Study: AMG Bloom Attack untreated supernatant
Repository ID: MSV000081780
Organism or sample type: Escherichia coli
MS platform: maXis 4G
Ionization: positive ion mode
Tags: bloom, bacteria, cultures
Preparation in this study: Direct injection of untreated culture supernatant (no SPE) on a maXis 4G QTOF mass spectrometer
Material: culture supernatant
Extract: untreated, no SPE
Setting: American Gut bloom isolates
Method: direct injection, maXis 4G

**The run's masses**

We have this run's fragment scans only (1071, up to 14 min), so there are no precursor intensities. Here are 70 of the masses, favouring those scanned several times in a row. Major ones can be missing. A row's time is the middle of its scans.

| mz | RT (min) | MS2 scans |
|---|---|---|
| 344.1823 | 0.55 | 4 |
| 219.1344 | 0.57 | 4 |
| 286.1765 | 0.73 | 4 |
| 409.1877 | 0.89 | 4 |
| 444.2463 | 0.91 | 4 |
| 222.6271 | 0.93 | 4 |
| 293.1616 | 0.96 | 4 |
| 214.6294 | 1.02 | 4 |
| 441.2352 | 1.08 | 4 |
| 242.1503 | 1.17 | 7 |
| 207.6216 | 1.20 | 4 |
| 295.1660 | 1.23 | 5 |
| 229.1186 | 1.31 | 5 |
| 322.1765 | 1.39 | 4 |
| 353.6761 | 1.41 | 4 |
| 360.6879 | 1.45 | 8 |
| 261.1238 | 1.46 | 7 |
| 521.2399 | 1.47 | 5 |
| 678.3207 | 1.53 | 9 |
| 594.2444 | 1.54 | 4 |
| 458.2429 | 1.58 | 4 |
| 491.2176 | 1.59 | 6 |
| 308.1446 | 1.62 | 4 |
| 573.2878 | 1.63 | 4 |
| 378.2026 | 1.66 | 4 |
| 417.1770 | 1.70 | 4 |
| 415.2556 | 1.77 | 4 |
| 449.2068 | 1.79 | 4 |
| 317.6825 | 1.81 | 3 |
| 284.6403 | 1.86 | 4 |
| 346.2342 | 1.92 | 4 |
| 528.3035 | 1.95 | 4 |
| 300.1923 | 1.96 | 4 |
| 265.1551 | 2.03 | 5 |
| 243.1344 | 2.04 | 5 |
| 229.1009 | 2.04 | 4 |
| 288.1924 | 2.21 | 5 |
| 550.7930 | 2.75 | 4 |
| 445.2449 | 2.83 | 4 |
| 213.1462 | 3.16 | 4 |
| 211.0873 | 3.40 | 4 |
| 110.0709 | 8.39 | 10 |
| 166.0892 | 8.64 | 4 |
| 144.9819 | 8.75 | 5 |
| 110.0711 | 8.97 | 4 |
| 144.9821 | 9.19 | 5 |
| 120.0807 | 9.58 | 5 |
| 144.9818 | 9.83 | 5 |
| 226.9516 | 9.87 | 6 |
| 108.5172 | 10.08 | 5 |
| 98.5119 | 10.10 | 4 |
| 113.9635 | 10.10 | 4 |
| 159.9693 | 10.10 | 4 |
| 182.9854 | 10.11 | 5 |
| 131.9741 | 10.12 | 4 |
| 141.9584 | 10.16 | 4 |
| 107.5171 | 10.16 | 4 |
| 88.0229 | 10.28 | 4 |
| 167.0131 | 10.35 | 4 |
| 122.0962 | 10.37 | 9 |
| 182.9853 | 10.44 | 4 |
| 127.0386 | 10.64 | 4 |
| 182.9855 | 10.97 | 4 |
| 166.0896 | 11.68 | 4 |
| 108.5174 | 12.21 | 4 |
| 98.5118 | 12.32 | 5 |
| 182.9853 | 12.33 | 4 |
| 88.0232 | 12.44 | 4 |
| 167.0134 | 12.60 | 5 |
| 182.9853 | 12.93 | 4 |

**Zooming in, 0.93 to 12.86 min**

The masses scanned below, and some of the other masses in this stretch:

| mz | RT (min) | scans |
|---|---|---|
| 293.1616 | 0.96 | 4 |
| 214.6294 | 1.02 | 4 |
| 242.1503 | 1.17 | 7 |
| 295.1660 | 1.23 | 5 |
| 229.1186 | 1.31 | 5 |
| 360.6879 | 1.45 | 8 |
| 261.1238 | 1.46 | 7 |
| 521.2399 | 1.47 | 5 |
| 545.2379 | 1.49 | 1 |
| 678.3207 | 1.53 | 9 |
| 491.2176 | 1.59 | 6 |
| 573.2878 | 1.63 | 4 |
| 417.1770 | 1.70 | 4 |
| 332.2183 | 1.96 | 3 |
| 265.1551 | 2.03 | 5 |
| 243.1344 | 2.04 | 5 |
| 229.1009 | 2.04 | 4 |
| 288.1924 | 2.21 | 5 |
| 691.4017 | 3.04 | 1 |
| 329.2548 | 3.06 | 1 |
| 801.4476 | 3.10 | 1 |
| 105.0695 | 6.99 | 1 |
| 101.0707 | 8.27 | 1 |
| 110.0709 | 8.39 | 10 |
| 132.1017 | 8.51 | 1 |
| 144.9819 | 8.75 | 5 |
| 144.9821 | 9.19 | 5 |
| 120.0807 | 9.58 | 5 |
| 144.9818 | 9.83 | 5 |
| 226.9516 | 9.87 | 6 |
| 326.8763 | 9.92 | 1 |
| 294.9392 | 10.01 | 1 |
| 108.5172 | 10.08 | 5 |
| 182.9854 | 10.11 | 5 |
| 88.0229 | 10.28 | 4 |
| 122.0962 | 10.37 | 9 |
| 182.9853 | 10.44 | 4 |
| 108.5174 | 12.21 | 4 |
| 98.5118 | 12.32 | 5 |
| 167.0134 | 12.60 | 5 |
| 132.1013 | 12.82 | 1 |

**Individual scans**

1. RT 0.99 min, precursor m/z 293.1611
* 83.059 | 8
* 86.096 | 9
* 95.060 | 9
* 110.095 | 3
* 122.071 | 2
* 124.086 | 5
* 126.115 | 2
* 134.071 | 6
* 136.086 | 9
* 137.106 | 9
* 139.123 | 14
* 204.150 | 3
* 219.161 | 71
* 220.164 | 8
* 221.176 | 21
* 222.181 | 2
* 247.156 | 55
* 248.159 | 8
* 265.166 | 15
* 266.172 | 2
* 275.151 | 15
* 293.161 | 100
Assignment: The ion is C14H21N4O3+. (p = 0.99). Likely class: Carboxylic acids and derivatives.
Peak formulas, by exact mass: 83.059: C4H7N2+; 86.096: C5H12N+; 95.060: C5H7N2+; 124.086: C6H10N3+; 134.071: C7H8N3+; 136.086: C7H10N3+; 137.106: C8H13N2+; 139.123: C8H15N2+; 204.150: C12H18N3+; 221.176: C12H21N4+; 247.156: C13H19N4O+; 265.166: C13H21N4O2+; 275.151: C14H19N4O2+; 293.161: C14H21N4O3+ (precursor)
Ranked candidates for C14H20N4O3 [M+H]+: CC(C)CC1NC=CN(C(Cc2cnc[nH]2)C(=O)O)C1=O (in silico) (0.10); something else (0.90)

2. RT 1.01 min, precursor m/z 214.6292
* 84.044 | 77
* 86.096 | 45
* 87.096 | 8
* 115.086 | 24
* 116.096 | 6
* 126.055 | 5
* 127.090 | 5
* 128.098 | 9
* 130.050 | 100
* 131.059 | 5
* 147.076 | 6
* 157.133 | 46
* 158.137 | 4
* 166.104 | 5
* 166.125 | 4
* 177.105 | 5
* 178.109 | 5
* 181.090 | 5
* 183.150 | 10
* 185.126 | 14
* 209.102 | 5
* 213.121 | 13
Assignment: No confident formula. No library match.

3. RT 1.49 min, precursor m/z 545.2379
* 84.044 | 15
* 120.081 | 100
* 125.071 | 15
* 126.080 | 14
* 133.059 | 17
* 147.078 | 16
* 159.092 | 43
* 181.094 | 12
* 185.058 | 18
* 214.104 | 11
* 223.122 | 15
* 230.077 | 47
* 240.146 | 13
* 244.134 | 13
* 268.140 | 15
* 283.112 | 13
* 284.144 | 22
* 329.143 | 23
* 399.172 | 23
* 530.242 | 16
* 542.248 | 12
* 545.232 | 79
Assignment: Tentative composition C25H33N6O8+. A better scan would help confirm this. (p = 0.78).
Peak formulas, by exact mass: 84.044: C4H6NO+; 120.081: C8H10N+; 125.071: C6H9N2O+; 159.092: C10H11N2+; 214.104: C5H16N3O6+; 223.122: C15H15N2+; 230.077: C8H12N3O5+; 240.146: C10H18N5O2+; 244.134: C15H18NO2+; 399.172: C16H25N5O7+•; 545.232: C25H33N6O8+ (precursor)

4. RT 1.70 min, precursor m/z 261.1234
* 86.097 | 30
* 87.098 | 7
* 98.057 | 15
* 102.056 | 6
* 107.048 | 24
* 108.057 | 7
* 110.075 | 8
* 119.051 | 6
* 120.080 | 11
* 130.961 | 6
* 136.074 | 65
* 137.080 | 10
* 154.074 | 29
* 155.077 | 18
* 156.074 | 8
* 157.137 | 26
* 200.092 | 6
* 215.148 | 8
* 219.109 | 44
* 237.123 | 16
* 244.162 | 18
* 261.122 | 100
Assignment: Tentative composition C14H17N2O3+. A better scan would help confirm this.

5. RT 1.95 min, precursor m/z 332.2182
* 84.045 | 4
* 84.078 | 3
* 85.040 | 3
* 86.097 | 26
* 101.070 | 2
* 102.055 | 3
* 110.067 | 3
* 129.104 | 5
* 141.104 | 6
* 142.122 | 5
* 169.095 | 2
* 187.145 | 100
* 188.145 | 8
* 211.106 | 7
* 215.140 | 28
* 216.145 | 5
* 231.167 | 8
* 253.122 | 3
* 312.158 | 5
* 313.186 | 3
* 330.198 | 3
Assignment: C15H30N3O5+; most likely C15H29N3O5 as [M+H]+. No structure assigned. A better scan would help confirm this. (p = 0.91).
Peak formulas, by exact mass: 86.097: C5H12N+; 142.122: C8H16NO+; 187.145: C9H19N2O2+; 215.140: C13H17N3+•
Ranked candidates for C15H29N3O5 [M+H]+: Thr-Leu-Val, CC(C)CC(NC(=O)C(N)C(C)O)C(=O)NC(C(=O)O)C(C)C (0.15); Thr-Ile-Val, CCC(C)C(NC(=O)C(N)C(C)O)C(=O)NC(C(=O)O)C(C)C (0.10); something else (0.75)

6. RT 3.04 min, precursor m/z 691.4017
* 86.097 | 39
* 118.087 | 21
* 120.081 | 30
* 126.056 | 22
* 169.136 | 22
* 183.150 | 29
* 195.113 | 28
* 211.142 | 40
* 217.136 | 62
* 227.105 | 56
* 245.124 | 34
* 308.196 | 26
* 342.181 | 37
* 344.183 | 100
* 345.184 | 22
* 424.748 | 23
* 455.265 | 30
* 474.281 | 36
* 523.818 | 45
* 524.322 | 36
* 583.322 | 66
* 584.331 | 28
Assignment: By mass alone: 120.081 C8H10N+, 86.097 C5H12N+. Commonly read as 120.081 (phenylalanine immonium), 86.097 (leucine or isoleucine immonium), though other structures fit. No confident formula. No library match.

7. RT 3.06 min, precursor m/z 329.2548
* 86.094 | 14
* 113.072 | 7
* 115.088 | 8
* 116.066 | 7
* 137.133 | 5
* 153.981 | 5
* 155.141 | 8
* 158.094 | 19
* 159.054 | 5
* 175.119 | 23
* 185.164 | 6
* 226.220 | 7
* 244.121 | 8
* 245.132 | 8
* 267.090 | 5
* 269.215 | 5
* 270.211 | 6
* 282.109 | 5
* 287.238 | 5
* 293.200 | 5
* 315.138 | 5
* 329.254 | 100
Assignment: C16H33N4O3+; most likely C16H32N4O3 as [M+H]+. No structure assigned.

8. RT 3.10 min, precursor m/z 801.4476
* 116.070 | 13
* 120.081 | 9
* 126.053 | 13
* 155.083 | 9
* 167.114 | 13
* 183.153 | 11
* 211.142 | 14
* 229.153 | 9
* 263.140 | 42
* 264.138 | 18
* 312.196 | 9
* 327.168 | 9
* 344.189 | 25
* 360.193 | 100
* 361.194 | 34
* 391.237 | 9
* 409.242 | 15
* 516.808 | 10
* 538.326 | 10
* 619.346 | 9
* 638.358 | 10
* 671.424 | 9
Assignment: By mass alone: 120.081 C8H10N+, 116.070 C5H10NO2+. No confident formula. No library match.

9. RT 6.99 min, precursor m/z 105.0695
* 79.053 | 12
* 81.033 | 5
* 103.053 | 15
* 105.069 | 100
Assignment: The ion is C8H9+. A better scan would help confirm this.

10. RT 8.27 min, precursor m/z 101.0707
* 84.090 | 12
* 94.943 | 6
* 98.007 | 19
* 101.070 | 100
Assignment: Tentative composition C4H9N2O+.

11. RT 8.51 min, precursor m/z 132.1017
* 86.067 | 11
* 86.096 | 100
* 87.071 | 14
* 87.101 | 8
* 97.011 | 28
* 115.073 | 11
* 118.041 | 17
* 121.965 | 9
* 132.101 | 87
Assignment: C6H14NO2+; most likely C6H13NO2 as [M+H]+. No structure assigned. (p = 0.83). Likely class: Carboxylic acids and derivatives. A better scan would help confirm this.
Peak formulas, by exact mass: 86.096: C5H12N+; 132.101: C6H14NO2+ (precursor)
Ranked candidates for C6H13NO2 [M+H]+: Leucine, CC(C)CC(N)C(=O)O (0.24); something else (0.76)

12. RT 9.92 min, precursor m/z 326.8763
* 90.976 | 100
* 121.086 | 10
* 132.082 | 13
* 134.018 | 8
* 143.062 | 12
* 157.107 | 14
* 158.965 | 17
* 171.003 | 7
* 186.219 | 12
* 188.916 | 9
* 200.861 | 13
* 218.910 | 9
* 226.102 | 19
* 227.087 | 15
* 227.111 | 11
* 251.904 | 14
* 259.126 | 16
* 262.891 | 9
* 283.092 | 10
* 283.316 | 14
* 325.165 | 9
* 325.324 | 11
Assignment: By mass alone: 121.086 C5H13O3+. No confident formula. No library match.

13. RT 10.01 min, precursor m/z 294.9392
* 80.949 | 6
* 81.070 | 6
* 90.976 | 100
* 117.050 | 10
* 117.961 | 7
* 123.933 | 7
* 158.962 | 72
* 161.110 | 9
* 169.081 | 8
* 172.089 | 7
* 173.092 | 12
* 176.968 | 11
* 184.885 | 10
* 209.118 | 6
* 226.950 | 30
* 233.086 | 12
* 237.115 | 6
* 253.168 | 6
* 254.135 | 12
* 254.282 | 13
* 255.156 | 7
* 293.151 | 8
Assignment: Likely salt cluster ion. (p = 0.80)

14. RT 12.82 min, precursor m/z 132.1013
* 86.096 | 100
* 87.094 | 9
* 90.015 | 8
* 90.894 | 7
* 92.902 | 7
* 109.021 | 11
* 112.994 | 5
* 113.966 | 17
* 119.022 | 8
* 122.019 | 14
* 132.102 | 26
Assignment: C6H14NO2+; most likely C6H13NO2 as [M+H]+. No structure assigned. A better scan would help confirm this. (p = 0.88).
Peak formulas, by exact mass: 86.096: C5H12N+; 132.102: C6H14NO2+ (precursor)
Ranked candidates for C6H13NO2 [M+H]+: Isoleucine, CCC(C)C(N)C(=O)O (0.15); Leucine, CC(C)CC(N)C(=O)O (0.04); something else (0.81)

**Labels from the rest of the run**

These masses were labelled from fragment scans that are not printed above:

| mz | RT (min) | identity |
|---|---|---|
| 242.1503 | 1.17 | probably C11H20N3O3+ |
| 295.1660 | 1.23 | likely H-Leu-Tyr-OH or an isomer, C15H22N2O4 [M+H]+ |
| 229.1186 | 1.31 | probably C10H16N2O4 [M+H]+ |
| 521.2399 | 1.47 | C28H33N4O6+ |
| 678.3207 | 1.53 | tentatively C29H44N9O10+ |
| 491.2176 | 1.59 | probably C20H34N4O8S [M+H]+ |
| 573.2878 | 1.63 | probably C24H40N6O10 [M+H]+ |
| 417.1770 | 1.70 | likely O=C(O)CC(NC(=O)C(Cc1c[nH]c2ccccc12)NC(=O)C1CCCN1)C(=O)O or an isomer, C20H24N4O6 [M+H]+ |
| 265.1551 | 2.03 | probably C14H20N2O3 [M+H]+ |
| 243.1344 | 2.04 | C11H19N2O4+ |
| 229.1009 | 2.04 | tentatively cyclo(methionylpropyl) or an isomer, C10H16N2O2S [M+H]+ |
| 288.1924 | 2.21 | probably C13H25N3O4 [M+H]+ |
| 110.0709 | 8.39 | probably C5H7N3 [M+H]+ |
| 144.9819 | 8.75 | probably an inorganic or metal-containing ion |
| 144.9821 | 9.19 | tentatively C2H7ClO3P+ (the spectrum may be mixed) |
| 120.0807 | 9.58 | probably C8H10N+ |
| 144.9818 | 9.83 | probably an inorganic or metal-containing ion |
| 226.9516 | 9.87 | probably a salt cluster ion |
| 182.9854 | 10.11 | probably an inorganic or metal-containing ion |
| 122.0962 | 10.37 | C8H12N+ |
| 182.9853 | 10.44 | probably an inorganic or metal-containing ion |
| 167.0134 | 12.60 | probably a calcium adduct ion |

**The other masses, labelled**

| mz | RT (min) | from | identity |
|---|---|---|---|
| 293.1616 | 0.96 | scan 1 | C14H21N4O3+ |
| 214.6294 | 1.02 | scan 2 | unknown |
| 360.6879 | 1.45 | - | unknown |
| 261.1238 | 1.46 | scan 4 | tentatively C14H17N2O3+ |
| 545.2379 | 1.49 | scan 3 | tentatively C25H33N6O8+ |
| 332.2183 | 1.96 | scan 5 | probably C15H29N3O5 [M+H]+ |
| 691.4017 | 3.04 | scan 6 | unknown |
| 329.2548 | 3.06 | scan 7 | probably C16H32N4O3 [M+H]+ |
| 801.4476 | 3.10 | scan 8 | unknown |
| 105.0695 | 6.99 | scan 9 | probably C8H9+ |
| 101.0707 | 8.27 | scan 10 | tentatively C4H9N2O+ |
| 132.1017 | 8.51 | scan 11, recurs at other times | probably C6H13NO2 [M+H]+ (perhaps background, or a peak's tail) |
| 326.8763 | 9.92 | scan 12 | unknown |
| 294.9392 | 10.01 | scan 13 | probably a salt cluster ion |
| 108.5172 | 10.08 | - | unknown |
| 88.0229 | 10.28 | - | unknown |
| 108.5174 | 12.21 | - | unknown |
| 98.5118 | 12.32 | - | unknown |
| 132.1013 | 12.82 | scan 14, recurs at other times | probably C6H13NO2 [M+H]+ (perhaps background, or a peak's tail) |